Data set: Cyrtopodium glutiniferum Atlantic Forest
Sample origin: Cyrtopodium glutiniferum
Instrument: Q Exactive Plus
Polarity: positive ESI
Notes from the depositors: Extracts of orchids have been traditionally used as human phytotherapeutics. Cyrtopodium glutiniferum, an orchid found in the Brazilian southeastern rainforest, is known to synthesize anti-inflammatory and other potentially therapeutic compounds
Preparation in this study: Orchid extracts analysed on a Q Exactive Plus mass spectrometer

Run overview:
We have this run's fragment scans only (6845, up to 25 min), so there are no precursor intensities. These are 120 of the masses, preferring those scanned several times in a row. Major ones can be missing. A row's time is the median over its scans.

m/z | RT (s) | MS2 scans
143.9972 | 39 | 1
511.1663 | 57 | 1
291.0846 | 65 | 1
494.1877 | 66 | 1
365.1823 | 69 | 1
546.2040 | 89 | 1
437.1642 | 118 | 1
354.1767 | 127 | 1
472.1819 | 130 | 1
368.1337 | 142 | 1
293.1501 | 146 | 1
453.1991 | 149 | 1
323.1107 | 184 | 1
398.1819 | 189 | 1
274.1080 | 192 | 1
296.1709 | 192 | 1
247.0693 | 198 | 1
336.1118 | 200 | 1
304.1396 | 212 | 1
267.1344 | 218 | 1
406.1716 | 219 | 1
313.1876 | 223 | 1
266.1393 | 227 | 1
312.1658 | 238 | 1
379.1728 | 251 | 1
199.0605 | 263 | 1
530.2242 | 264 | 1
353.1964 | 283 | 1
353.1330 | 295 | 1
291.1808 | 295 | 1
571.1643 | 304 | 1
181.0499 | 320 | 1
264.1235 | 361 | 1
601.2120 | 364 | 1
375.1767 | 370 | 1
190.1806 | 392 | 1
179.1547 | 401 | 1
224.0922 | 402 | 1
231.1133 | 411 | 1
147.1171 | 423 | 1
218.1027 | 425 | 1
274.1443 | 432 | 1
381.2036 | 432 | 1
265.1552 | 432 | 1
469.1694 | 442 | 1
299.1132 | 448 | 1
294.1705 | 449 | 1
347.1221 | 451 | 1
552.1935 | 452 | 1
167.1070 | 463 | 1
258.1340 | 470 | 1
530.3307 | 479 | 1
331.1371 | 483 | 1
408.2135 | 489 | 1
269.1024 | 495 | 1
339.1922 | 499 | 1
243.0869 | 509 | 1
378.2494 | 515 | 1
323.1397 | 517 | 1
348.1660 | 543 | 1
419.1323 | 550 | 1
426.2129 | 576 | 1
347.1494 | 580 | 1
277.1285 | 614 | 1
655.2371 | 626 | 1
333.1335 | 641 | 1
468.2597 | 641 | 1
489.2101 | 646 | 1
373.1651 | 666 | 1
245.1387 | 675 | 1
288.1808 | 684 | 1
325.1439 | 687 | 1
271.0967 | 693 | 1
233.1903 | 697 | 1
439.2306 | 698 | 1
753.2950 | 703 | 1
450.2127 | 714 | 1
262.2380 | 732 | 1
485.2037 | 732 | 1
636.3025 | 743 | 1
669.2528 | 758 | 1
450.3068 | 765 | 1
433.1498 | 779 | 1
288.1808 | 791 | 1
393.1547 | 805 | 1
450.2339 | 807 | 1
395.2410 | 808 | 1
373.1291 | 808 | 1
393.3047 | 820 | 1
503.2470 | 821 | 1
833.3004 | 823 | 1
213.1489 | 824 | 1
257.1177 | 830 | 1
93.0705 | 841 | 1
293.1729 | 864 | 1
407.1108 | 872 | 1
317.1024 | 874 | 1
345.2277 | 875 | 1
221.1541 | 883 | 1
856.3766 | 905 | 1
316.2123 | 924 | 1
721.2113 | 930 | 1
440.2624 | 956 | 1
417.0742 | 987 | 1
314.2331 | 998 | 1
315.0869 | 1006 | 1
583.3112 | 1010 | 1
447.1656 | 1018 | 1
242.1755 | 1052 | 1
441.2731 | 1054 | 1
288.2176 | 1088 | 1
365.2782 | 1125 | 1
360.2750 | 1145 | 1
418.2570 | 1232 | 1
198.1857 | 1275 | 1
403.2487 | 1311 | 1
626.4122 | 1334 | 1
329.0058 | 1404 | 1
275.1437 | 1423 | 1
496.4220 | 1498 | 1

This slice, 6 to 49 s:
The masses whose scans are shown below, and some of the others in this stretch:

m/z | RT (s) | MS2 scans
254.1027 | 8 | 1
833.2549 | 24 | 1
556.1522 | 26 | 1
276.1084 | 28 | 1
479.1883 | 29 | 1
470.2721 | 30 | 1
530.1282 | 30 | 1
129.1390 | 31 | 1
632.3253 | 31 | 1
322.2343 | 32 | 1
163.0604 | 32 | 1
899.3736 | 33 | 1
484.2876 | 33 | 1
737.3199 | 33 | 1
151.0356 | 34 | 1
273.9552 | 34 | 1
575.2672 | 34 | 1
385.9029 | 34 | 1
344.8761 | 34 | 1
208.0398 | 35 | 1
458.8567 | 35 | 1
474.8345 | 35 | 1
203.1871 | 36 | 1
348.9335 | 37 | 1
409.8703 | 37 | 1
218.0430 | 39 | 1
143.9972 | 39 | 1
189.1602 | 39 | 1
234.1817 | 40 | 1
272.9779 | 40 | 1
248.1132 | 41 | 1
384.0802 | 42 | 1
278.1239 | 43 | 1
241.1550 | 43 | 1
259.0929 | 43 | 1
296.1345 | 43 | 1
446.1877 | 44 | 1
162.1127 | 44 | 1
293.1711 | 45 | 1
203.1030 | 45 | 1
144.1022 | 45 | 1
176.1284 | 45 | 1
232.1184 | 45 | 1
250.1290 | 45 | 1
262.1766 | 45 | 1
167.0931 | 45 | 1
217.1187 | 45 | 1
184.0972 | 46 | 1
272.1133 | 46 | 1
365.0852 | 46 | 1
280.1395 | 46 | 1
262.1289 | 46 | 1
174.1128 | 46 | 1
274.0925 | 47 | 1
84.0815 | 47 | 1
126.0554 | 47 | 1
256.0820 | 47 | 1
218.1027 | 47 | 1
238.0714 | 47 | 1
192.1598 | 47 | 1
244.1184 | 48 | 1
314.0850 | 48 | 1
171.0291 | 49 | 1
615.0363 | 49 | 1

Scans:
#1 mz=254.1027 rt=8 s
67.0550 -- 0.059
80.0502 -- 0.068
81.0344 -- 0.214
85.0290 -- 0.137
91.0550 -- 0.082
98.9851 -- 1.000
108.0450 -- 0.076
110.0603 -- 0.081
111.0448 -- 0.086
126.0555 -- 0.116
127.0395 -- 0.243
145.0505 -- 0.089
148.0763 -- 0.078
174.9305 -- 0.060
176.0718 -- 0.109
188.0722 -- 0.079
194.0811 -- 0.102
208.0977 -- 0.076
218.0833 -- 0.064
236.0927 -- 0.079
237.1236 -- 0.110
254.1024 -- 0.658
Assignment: Ion formula probably C12H16NO5+.

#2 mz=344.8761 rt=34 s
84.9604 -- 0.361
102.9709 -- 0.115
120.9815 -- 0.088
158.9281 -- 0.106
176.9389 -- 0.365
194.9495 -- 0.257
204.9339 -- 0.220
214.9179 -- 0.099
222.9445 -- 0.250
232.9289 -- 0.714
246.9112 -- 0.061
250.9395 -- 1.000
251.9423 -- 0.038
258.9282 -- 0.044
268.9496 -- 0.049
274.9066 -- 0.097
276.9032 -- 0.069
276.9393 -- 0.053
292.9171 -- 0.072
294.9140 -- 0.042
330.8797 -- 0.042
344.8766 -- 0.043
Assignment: Reads as inorganic or metal-containing ion. Estimated probability 0.80.

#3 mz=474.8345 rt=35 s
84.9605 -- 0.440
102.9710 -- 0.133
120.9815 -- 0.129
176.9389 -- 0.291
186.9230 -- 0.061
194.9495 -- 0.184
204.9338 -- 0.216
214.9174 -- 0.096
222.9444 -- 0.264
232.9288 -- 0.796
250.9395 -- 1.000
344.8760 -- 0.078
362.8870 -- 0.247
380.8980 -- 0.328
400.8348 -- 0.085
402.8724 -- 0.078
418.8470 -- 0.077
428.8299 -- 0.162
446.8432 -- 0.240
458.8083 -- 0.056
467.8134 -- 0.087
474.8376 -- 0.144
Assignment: Reads as inorganic or metal-containing ion. Estimated probability 0.80.

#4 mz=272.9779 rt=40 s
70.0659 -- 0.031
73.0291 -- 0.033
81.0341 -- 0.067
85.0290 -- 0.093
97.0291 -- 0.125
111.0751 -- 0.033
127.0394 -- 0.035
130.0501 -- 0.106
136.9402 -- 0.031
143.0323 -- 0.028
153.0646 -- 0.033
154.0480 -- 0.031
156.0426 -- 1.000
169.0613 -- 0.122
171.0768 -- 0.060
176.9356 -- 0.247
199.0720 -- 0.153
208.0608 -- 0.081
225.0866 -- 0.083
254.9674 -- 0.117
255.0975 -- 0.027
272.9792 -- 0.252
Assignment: Precursor loses H2O to 254.9674.

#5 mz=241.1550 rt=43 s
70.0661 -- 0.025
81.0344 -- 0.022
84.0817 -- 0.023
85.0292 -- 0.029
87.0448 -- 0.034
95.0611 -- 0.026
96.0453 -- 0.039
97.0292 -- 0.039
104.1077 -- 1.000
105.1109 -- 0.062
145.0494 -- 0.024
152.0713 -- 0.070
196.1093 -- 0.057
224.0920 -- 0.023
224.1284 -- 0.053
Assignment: The ion is C12H21N2O3+. Estimated probability 0.97.
Fragment ions: m/z 104.1077 C5H14NO+ | m/z 152.0713 C8H10NO2+ (C4H11NO lost) | m/z 224.1284 C12H18NO3+ (NH3 lost)

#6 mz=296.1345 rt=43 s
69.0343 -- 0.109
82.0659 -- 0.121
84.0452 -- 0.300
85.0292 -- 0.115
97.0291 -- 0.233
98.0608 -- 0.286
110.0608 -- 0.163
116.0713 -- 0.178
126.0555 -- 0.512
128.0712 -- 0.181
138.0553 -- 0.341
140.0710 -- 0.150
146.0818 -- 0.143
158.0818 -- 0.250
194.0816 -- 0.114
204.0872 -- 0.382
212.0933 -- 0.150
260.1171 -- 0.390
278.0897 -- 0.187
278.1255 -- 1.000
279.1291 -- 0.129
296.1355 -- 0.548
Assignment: Likely formula C11H21NO8 ([M+H]+, ion C11H22NO8+). Estimated probability 0.95.
Fragment ions: m/z 69.0343 C4H5O+ | m/z 82.0659 C5H8N+ | m/z 84.0452 C4H6NO+ | m/z 85.0292 C4H5O2+ | m/z 97.0291 C5H5O2+ | m/z 98.0608 C5H8NO+ | m/z 110.0608 C6H8NO+ | m/z 116.0713 C5H10NO2+ | m/z 126.0555 C6H8NO2+ | m/z 128.0712 C6H10NO2+ | m/z 138.0553 C7H8NO2+ | m/z 140.0710 C7H10NO2+ | m/z 146.0818 C6H12NO3+ | m/z 158.0818 C7H12NO3+ | m/z 194.0816 C10H12NO3+ | m/z 204.0872 C8H14NO5+ (C3H8O3 lost) | m/z 212.0933 C10H14NO4+ | m/z 278.1255 C11H20NO7+ (H2O lost) | m/z 296.1355 precursor

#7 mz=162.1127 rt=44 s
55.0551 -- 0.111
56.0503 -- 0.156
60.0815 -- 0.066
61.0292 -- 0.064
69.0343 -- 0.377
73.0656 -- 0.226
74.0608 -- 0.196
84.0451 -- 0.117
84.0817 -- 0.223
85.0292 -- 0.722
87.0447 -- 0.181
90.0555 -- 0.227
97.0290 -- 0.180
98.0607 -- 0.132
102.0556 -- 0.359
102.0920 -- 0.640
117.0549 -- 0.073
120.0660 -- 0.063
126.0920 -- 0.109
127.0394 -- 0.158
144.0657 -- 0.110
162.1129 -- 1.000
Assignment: The ion is C7H16NO3+. Estimated probability 1.00.
Fragment ions: m/z 55.0551 C4H7+ | m/z 56.0503 C3H6N+ | m/z 60.0815 C3H10N+ | m/z 61.0292 C2H5O2+ | m/z 69.0343 C4H5O+ | m/z 73.0656 C4H9O+ (C3H7NO2 lost) | m/z 74.0608 C3H8NO+ (C4H8O2 lost) | m/z 84.0451 C4H6NO+ | m/z 84.0817 C5H10N+ (C2H6O3 lost) | m/z 85.0292 C4H5O2+ | m/z 87.0447 C4H7O2+ (C3H9NO lost) | m/z 90.0555 C3H8NO2+ (C4H8O lost) | m/z 98.0607 C5H8NO+ | m/z 102.0556 C4H8NO2+ (C3H8O lost) | m/z 102.0920 C5H12NO+ (C2H4O2 lost) | m/z 117.0549 C5H9O3+ (C2H7N lost) | m/z 120.0660 C4H10NO3+ (C3H6 lost) | m/z 126.0920 C7H12NO+ (2 H2O lost) | m/z 162.1129 precursor

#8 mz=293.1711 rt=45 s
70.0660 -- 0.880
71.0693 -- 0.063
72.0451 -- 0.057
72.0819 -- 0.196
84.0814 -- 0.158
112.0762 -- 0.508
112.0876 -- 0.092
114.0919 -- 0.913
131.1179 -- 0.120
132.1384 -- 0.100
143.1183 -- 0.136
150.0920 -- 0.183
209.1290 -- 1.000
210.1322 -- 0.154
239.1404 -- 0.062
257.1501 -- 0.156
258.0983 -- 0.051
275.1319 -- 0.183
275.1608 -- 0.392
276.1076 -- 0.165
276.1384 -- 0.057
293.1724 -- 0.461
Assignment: Likely formula C12H24N2O6 ([M+H]+, ion C12H25N2O6+). Estimated probability 0.98.
Chance of each structure for C12H24N2O6 [M+H]+: CC(=O)NCCCCNCC(=O)C(O)C(O)C(O)CO (in silico) (0.16) | none of these (0.84)
Fragment ions: m/z 70.0660 C4H8N+ | m/z 72.0451 C3H6NO+ | m/z 72.0819 C4H10N+ | m/z 84.0814 C5H10N+ | m/z 112.0762 C6H10NO+ | m/z 114.0919 C6H12NO+ | m/z 131.1179 C6H15N2O+ | m/z 132.1384 C7H18NO+ | m/z 143.1183 C7H15N2O+ | m/z 150.0920 C9H12NO+ | m/z 209.1290 C11H17N2O2+ | m/z 239.1404 C12H19N2O3+ (3 H2O lost) | m/z 257.1501 C12H21N2O4+ (2 H2O lost) | m/z 275.1608 C12H23N2O5+ (H2O lost) | m/z 293.1724 precursor

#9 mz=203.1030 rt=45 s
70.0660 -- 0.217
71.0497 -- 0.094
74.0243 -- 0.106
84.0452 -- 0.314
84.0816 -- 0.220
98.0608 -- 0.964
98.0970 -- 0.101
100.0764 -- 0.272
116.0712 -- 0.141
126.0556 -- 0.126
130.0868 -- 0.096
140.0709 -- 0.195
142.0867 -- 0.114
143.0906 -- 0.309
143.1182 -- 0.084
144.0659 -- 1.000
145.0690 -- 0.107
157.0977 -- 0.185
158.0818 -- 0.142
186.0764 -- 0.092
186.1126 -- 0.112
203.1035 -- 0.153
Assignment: The ion is C8H15N2O4+. Estimated probability 1.00. Likely class: Carboxylic acids and derivatives.
Fragment ions: m/z 70.0660 C4H8N+ | m/z 71.0497 C4H7O+ | m/z 74.0243 C2H4NO2+ | m/z 84.0452 C4H6NO+ | m/z 84.0816 C5H10N+ | m/z 98.0608 C5H8NO+ | m/z 98.0970 C6H12N+ | m/z 100.0764 C5H10NO+ | m/z 116.0712 C5H10NO2+ (C3H5NO2 lost) | m/z 126.0556 C6H8NO2+ (C2H7NO2 lost) | m/z 130.0868 C6H12NO2+ (C2H3NO2 lost) | m/z 140.0709 C7H10NO2+ (CH5NO2 lost) | m/z 142.0867 C7H12NO2+ (CH3NO2 lost) | m/z 144.0659 C6H10NO3+ (C2H5NO lost) | m/z 157.0977 C7H13N2O2+ (CH2O2 lost) | m/z 158.0818 C7H12NO3+ (CH3NO lost) | m/z 186.0764 C8H12NO4+ (NH3 lost) | m/z 203.1035 precursor

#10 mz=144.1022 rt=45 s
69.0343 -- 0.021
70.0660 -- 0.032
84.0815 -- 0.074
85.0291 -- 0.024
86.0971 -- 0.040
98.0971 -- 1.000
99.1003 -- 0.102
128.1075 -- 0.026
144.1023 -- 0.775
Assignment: The ion is C7H14NO2+. Estimated probability 1.00.
Fragment ions: m/z 84.0815 C5H10N+ (C2H4O2 lost) | m/z 86.0971 C5H12N+ (C2H2O2 lost) | m/z 98.0971 C6H12N+ (CH2O2 lost) | m/z 144.1023 precursor

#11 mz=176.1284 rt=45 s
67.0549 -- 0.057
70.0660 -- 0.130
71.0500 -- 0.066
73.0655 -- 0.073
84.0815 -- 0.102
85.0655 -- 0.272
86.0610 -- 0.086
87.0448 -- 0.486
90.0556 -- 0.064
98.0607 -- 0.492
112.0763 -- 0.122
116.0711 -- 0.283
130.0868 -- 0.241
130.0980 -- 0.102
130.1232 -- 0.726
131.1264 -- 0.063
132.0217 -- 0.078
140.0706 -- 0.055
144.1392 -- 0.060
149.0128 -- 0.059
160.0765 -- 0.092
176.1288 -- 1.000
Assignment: Likely formula C8H17NO3 ([M+H]+, ion C8H18NO3+). Estimated probability 0.95.
Fragment ions: m/z 67.0549 C5H7+ | m/z 70.0660 C4H8N+ | m/z 71.0500 C4H7O+ | m/z 73.0655 C4H9O+ | m/z 84.0815 C5H10N+ (C3H8O3 lost) | m/z 85.0655 C5H9O+ (C3H9NO2 lost) | m/z 86.0610 C4H8NO+ (C4H10O2 lost) | m/z 87.0448 C4H7O2+ (C4H11NO lost) | m/z 90.0556 C3H8NO2+ (C5H10O lost) | m/z 98.0607 C5H8NO+ | m/z 112.0763 C6H10NO+ | m/z 116.0711 C5H10NO2+ (C3H8O lost) | m/z 130.0868 C6H12NO2+ (C2H6O lost) | m/z 130.1232 C7H16NO+ (CH2O2 lost) | m/z 176.1288 precursor

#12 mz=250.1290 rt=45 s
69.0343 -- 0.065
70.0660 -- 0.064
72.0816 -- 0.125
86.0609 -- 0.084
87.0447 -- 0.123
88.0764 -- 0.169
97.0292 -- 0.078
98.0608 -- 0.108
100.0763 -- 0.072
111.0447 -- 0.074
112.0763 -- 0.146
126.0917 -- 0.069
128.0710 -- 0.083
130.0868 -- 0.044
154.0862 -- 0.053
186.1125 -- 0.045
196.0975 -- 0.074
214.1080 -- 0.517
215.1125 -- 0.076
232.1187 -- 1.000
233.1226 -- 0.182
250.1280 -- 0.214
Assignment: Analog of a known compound (O=CC(NCC(O)C(O)CO)C(O)C(O)C(O)CO); mass difference -34.0055, -H2O2. Formula C10H19NO6, [M+H]+. The link is tentative.
Fragment ions: m/z 69.0343 C4H5O+ | m/z 70.0660 C4H8N+ | m/z 86.0609 C4H8NO+ | m/z 87.0447 C4H7O2+ | m/z 88.0764 C4H10NO+ | m/z 97.0292 C5H5O2+ | m/z 98.0608 C5H8NO+ | m/z 100.0763 C5H10NO+ | m/z 112.0763 C6H10NO+ | m/z 128.0710 C6H10NO2+ | m/z 130.0868 C6H12NO2+ | m/z 154.0862 C8H12NO2+ | m/z 196.0975 C10H14NO3+ (3 H2O lost) | m/z 214.1080 C10H16NO4+ (2 H2O lost) | m/z 232.1187 C10H18NO5+ (H2O lost) | m/z 250.1280 precursor

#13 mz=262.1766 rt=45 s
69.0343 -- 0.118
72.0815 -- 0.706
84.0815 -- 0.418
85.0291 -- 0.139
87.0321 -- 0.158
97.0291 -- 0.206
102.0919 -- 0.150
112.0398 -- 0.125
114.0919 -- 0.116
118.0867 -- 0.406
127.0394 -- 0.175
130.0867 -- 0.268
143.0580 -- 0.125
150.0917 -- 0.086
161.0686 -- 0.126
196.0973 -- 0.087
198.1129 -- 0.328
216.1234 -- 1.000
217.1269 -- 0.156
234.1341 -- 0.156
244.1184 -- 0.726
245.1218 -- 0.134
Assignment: Ion formula probably C11H24N3O4+. The call may need more than this one scan. Estimated probability 0.64.
Fragment ions: m/z 69.0343 C4H5O+ | m/z 72.0815 C4H10N+ | m/z 84.0815 C5H10N+ | m/z 85.0291 C4H5O2+ | m/z 97.0291 C5H5O2+ | m/z 102.0919 C5H12NO+ | m/z 112.0398 C5H6NO2+ | m/z 114.0919 C6H12NO+ | m/z 118.0867 C5H12NO2+ | m/z 127.0394 C6H7O3+ | m/z 130.0867 C6H12NO2+ | m/z 150.0917 C9H12NO+ | m/z 198.1129 C10H16NO3+ | m/z 216.1234 C10H18NO4+ (CH6N2 lost)

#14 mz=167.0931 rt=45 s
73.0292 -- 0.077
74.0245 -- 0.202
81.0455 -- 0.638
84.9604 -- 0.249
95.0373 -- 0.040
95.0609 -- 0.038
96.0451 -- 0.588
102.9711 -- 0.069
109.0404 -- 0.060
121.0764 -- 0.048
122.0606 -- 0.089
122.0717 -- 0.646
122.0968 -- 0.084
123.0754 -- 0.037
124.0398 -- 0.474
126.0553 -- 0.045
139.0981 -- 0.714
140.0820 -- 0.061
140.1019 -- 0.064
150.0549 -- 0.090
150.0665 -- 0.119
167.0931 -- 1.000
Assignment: Likely formula C7H10N4O ([M+H]+, ion C7H11N4O+). Estimated probability 0.98.
Chance of each structure for C7H10N4O [M+H]+: 4-amino-5-formamidomethyl-2-methylpyrimidine, Cc1ncc(CNC=O)c(N)n1 (0.41) | none of these (0.59)
Fragment ions: m/z 81.0455 C4H5N2+ (C3H6N2O lost) | m/z 95.0609 C5H7N2+ (C2H4N2O lost) | m/z 96.0451 C5H6NO+ (C2H5N3 lost) | m/z 109.0404 C5H5N2O+ (C2H6N2 lost) | m/z 122.0717 C6H8N3+ (CH3NO lost) | m/z 139.0981 C6H11N4+ (CO lost) | m/z 140.0820 C6H10N3O+ (HCN lost) | m/z 150.0665 C7H8N3O+ (NH3 lost) | m/z 167.0931 precursor

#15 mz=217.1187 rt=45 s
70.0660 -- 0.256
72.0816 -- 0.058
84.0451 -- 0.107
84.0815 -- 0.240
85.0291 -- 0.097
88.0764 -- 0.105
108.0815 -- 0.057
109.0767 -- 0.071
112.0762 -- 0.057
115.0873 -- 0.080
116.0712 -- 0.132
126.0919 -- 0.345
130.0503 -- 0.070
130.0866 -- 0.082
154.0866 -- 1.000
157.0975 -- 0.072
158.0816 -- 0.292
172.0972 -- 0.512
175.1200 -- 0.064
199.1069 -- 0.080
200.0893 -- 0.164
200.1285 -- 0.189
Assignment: Likely formula C9H16N2O4 ([M+H]+, ion C9H17N2O4+). Estimated probability 0.93. Likely class: Carboxylic acids and derivatives.
Fragment ions: m/z 70.0660 C4H8N+ | m/z 72.0816 C4H10N+ | m/z 84.0451 C4H6NO+ | m/z 84.0815 C5H10N+ | m/z 85.0291 C4H5O2+ | m/z 88.0764 C4H10NO+ | m/z 108.0815 C7H10N+ | m/z 109.0767 C6H9N2+ | m/z 112.0762 C6H10NO+ | m/z 115.0873 C5H11N2O+ | m/z 116.0712 C5H10NO2+ | m/z 126.0919 C7H12NO+ (C2H5NO3 lost) | m/z 130.0503 C5H8NO3+ (C4H9NO lost) | m/z 130.0866 C6H12NO2+ (C3H5NO2 lost) | m/z 154.0866 C8H12NO2+ (CH5NO2 lost) | m/z 157.0975 C7H13N2O2+ (C2H4O2 lost) | m/z 158.0816 C7H12NO3+ (C2H5NO lost) | m/z 172.0972 C8H14NO3+ (CH3NO lost)

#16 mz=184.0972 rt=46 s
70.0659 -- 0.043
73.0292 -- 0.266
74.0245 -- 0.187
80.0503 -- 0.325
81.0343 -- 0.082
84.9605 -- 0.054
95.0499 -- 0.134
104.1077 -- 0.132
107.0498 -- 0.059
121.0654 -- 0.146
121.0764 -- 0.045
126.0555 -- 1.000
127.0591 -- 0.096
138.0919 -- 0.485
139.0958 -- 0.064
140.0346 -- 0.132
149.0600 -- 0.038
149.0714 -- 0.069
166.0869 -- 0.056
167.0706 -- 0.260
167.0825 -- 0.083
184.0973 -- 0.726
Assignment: The ion is C9H14NO3+. Estimated probability 1.00.
Fragment ions: m/z 70.0659 C4H8N+ | m/z 73.0292 C3H5O2+ | m/z 74.0245 C2H4NO2+ | m/z 80.0503 C5H6N+ | m/z 81.0343 C5H5O+ | m/z 95.0499 C6H7O+ (C3H7NO2 lost) | m/z 107.0498 C7H7O+ (C2H7NO2 lost) | m/z 121.0654 C8H9O+ (CH5NO2 lost) | m/z 126.0555 C6H8NO2+ (C3H6O lost) | m/z 138.0919 C8H12NO+ (CH2O2 lost) | m/z 140.0346 C6H6NO3+ (C3H8 lost) | m/z 166.0869 C9H12NO2+ (H2O lost) | m/z 167.0706 C9H11O3+ (NH3 lost) | m/z 184.0973 precursor

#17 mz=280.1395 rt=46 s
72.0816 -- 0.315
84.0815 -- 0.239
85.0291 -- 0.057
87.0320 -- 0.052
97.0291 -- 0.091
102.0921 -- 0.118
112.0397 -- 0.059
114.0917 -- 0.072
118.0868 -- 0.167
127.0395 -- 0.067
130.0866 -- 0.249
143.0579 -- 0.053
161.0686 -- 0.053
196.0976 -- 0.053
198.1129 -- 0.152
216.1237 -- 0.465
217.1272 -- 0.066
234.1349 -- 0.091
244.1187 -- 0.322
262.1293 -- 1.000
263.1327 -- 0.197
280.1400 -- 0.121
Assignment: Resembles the [M+H]+ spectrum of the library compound (CC(C)(C)C(N)C(=O)OCC(=O)C(O)C(O)C(O)CO, m/z 294.1547); the precursor differs by -CH2. Formula C11H21NO7, [M+H]+. The formula is firmer than the structure.
Fragment ions: m/z 72.0816 C4H10N+ | m/z 84.0815 C5H10N+ | m/z 85.0291 C4H5O2+ | m/z 97.0291 C5H5O2+ | m/z 102.0921 C5H12NO+ | m/z 114.0917 C6H12NO+ | m/z 118.0868 C5H12NO2+ | m/z 130.0866 C6H12NO2+ | m/z 196.0976 C10H14NO3+ | m/z 198.1129 C10H16NO3+ | m/z 216.1237 C10H18NO4+ (CH2O2 + H2O lost) | m/z 234.1349 C10H20NO5+ (CH2O2 lost) | m/z 244.1187 C11H18NO5+ (2 H2O lost) | m/z 262.1293 C11H20NO6+ (H2O lost) | m/z 280.1400 precursor

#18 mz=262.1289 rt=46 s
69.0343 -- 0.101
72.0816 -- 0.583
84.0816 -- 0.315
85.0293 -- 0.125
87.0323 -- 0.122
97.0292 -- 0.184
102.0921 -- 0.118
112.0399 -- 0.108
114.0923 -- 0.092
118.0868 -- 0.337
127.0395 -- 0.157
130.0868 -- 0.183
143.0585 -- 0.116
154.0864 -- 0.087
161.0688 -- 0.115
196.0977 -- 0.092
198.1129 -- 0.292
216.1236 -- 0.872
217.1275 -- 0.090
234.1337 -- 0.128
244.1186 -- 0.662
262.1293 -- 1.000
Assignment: Comes out with scan 17, and the two masses fit one molecule, C11H21NO7, as [M+H]+ there and [M+H-H2O]+ here. The ion is then C11H20NO6+.
Fragment ions: m/z 69.0343 C4H5O+ | m/z 72.0816 C4H10N+ | m/z 84.0816 C5H10N+ | m/z 85.0293 C4H5O2+ | m/z 97.0292 C5H5O2+ | m/z 102.0921 C5H12NO+ | m/z 112.0399 C5H6NO2+ | m/z 114.0923 C6H12NO+ | m/z 118.0868 C5H12NO2+ | m/z 127.0395 C6H7O3+ | m/z 130.0868 C6H12NO2+ | m/z 154.0864 C8H12NO2+ | m/z 196.0977 C10H14NO3+ | m/z 198.1129 C10H16NO3+ (CH2O2 + H2O lost) | m/z 216.1236 C10H18NO4+ (CH2O2 lost) | m/z 244.1186 C11H18NO5+ (H2O lost) | m/z 262.1293 precursor

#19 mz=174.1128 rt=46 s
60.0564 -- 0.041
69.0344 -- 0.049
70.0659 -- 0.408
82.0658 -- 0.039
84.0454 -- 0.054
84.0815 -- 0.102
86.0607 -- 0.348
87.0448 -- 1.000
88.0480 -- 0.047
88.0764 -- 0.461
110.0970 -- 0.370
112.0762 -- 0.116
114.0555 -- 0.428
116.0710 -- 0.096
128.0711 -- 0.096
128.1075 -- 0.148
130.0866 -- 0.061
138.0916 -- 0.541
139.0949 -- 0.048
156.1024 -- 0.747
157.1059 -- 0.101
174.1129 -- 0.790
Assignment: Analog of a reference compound (CC(CO)NCCCC(=O)O); mass difference +12.0000, +C. Ion C8H16NO3+, neutral C8H15NO3. The formula is firmer than the structure.
Fragment ions: m/z 69.0344 C4H5O+ | m/z 70.0659 C4H8N+ | m/z 86.0607 C4H8NO+ (C4H8O2 lost) | m/z 87.0448 C4H7O2+ (C4H9NO lost) | m/z 88.0764 C4H10NO+ (C4H6O2 lost) | m/z 110.0970 C7H12N+ (CH2O2 + H2O lost) | m/z 116.0710 C5H10NO2+ (C3H6O lost) | m/z 138.0916 C8H12NO+ (2 H2O lost) | m/z 156.1024 C8H14NO2+ (H2O lost) | m/z 174.1129 precursor

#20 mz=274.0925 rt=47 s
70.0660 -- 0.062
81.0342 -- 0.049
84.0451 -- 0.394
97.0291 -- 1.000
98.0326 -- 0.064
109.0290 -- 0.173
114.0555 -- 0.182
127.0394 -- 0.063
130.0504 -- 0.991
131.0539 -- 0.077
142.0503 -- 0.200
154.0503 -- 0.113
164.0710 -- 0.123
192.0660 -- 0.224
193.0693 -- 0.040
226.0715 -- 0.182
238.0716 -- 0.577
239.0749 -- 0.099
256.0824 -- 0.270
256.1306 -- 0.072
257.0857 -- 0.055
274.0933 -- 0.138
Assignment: The ion is C11H16NO7+. Estimated probability 0.99.
Fragment ions: m/z 70.0660 C4H8N+ | m/z 81.0342 C5H5O+ | m/z 84.0451 C4H6NO+ | m/z 97.0291 C5H5O2+ | m/z 109.0290 C6H5O2+ | m/z 114.0555 C5H8NO2+ | m/z 127.0394 C6H7O3+ | m/z 130.0504 C5H8NO3+ | m/z 142.0503 C6H8NO3+ | m/z 154.0503 C7H8NO3+ | m/z 164.0710 C9H10NO2+ | m/z 192.0660 C10H10NO3+ | m/z 226.0715 C10H12NO5+ (CH4O2 lost) | m/z 238.0716 C11H12NO5+ (2 H2O lost) | m/z 256.0824 C11H14NO6+ (H2O lost) | m/z 274.0933 precursor

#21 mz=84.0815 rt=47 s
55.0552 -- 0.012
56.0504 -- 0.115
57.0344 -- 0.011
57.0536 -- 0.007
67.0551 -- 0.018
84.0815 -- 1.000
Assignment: Precursor loses NH3 to 67.0551, C2H4 to 56.0504.

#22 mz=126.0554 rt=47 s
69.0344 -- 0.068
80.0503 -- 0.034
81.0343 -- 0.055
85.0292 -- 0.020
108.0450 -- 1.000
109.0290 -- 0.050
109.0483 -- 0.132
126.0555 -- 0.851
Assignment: The ion is C6H8NO2+. Estimated probability 1.00.
Fragment ions: m/z 69.0344 C4H5O+ (C2H3NO lost) | m/z 81.0343 C5H5O+ (CH3NO lost) | m/z 108.0450 C6H6NO+ (H2O lost) | m/z 109.0290 C6H5O2+ (NH3 lost) | m/z 126.0555 precursor

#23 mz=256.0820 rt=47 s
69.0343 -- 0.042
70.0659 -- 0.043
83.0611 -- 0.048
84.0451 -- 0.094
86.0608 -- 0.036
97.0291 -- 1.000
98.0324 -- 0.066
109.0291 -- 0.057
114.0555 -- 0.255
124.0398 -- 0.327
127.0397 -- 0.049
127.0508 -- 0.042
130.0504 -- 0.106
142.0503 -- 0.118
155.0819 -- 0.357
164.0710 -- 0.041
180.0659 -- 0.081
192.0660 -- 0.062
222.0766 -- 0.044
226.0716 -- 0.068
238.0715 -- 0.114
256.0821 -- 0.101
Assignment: The ion is C11H14NO6+. Estimated probability 0.99.
Fragment ions: m/z 69.0343 C4H5O+ | m/z 70.0659 C4H8N+ | m/z 84.0451 C4H6NO+ | m/z 97.0291 C5H5O2+ | m/z 109.0291 C6H5O2+ | m/z 114.0555 C5H8NO2+ | m/z 124.0398 C6H6NO2+ | m/z 127.0397 C6H7O3+ | m/z 130.0504 C5H8NO3+ | m/z 142.0503 C6H8NO3+ | m/z 164.0710 C9H10NO2+ (C2H4O4 lost) | m/z 180.0659 C9H10NO3+ (C2H4O3 lost) | m/z 192.0660 C10H10NO3+ (CH2O2 + H2O lost) | m/z 226.0716 C10H12NO5+ (CH2O lost) | m/z 238.0715 C11H12NO5+ (H2O lost) | m/z 256.0821 precursor

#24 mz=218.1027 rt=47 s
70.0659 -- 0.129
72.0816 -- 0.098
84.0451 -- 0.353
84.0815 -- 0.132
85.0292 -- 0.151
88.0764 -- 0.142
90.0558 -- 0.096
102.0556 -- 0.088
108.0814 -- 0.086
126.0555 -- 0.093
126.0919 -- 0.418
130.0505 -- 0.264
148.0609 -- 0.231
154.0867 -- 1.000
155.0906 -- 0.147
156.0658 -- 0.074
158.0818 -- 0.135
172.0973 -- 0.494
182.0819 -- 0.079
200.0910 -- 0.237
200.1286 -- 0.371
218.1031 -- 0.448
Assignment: Likely formula C9H15NO5 ([M+H]+, ion C9H16NO5+). Estimated probability 0.91.
Chance of each structure for C9H15NO5 [M+H]+: CC(=O)C(C)NC(CCC(=O)O)C(=O)O (in silico) (0.18) | none of these (0.82)
Fragment ions: m/z 70.0659 C4H8N+ | m/z 72.0816 C4H10N+ | m/z 84.0451 C4H6NO+ | m/z 84.0815 C5H10N+ | m/z 85.0292 C4H5O2+ | m/z 88.0764 C4H10NO+ | m/z 90.0558 C3H8NO2+ | m/z 102.0556 C4H8NO2+ | m/z 108.0814 C7H10N+ | m/z 126.0555 C6H8NO2+ (C3H8O3 lost) | m/z 126.0919 C7H12NO+ (C2H4O4 lost) | m/z 130.0505 C5H8NO3+ (C4H8O2 lost) | m/z 148.0609 C5H10NO4+ (C4H6O lost) | m/z 154.0867 C8H12NO2+ (CH2O2 + H2O lost) | m/z 156.0658 C7H10NO3+ (C2H6O2 lost) | m/z 158.0818 C7H12NO3+ (C2H4O2 lost) | m/z 172.0973 C8H14NO3+ (CH2O2 lost) | m/z 182.0819 C9H12NO3+ (2 H2O lost) | m/z 218.1031 precursor

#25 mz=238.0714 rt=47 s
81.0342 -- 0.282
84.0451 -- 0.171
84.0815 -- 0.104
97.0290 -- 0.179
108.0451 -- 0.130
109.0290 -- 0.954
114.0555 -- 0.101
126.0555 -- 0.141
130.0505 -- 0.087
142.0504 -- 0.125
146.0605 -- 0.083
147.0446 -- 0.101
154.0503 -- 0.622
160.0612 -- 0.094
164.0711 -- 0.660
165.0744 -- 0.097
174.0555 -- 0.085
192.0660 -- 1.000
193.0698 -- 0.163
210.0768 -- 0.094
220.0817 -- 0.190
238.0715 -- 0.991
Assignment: The ion is C11H12NO5+. Estimated probability 1.00. Likely class: Carboxylic acids and derivatives.
Fragment ions: m/z 81.0342 C5H5O+ | m/z 84.0451 C4H6NO+ | m/z 97.0290 C5H5O2+ | m/z 108.0451 C6H6NO+ | m/z 109.0290 C6H5O2+ | m/z 114.0555 C5H8NO2+ | m/z 126.0555 C6H8NO2+ | m/z 130.0505 C5H8NO3+ | m/z 142.0504 C6H8NO3+ (C5H4O2 lost) | m/z 146.0605 C9H8NO+ (C2H4O4 lost) | m/z 147.0446 C9H7O2+ (C2H5NO3 lost) | m/z 154.0503 C7H8NO3+ (C4H4O2 lost) | m/z 164.0711 C9H10NO2+ (C2H2O3 lost) | m/z 174.0555 C10H8NO2+ (CH2O2 + H2O lost) | m/z 192.0660 C10H10NO3+ (CH2O2 lost) | m/z 210.0768 C10H12NO4+ (CO lost) | m/z 238.0715 precursor

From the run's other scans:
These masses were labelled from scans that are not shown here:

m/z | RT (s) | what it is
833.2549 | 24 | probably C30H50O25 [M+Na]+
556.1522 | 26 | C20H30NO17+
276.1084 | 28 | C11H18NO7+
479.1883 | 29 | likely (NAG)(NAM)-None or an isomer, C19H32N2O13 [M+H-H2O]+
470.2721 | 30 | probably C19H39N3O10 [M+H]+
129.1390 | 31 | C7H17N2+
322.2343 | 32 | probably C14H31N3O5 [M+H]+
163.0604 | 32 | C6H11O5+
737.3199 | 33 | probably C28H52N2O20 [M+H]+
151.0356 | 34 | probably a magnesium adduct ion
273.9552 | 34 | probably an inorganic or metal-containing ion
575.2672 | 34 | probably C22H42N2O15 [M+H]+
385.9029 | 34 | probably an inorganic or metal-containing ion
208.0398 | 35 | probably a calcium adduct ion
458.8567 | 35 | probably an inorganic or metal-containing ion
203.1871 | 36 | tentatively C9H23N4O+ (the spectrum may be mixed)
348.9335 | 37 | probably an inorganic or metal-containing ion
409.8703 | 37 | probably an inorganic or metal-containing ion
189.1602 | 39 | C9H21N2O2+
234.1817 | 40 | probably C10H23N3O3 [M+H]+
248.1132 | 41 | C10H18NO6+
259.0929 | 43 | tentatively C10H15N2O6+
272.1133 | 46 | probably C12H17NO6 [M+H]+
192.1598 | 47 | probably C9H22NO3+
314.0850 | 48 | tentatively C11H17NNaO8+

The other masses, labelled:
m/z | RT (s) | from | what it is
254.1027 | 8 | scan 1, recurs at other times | tentatively C12H16NO5+ (perhaps background, or a peak's tail)
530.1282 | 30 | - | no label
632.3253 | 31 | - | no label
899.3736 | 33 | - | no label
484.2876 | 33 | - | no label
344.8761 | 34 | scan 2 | probably an inorganic or metal-containing ion
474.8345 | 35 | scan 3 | probably an inorganic or metal-containing ion
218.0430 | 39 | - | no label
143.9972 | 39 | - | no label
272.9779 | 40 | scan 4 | no label
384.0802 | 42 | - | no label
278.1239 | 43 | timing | probably [M+H-H2O]+ of the molecule that gives 296.1345 (C11H21NO8)
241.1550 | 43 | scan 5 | C12H21N2O3+
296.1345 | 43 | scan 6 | probably C11H21NO8 [M+H]+
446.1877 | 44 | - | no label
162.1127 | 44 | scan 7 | C7H16NO3+
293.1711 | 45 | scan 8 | probably C12H24N2O6 [M+H]+
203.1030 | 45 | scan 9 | C8H15N2O4+
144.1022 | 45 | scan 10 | C7H14NO2+
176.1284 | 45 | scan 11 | probably C8H17NO3 [M+H]+
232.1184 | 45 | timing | probably [M+H-H2O]+ of the molecule that gives 250.1290 (C10H19NO6)
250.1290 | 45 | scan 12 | probably C10H19NO6 [M+H]+
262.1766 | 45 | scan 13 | tentatively C11H24N3O4+
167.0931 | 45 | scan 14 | probably C7H10N4O [M+H]+
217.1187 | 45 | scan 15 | probably C9H16N2O4 [M+H]+
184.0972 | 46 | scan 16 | C9H14NO3+
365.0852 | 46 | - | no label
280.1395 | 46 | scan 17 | probably C11H21NO7 [M+H]+
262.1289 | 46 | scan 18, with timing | probably [M+H-H2O]+ of the molecule that gives 280.1395 (C11H21NO7)
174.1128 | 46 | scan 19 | C8H16NO3+
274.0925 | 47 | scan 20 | C11H16NO7+
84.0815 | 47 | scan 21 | no label
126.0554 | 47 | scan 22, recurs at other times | C6H8NO2+ (perhaps background, or a peak's tail)
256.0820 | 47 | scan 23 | C11H14NO6+
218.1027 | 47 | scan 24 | probably C9H15NO5 [M+H]+
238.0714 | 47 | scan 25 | C11H12NO5+
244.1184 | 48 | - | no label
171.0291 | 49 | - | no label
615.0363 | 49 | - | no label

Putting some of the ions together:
- At 43 s, 2 masses probably come from one molecule, C11H21NO8: 296.1345 [M+H]+ and 278.1239 [M+H-H2O]+.
- At 45 s, 2 masses probably come from one molecule, C10H19NO6: 250.1290 [M+H]+ and 232.1184 [M+H-H2O]+.
- At 46 s, 2 masses probably come from one molecule, C11H21NO7: 280.1395 [M+H]+ and 262.1289 [M+H-H2O]+.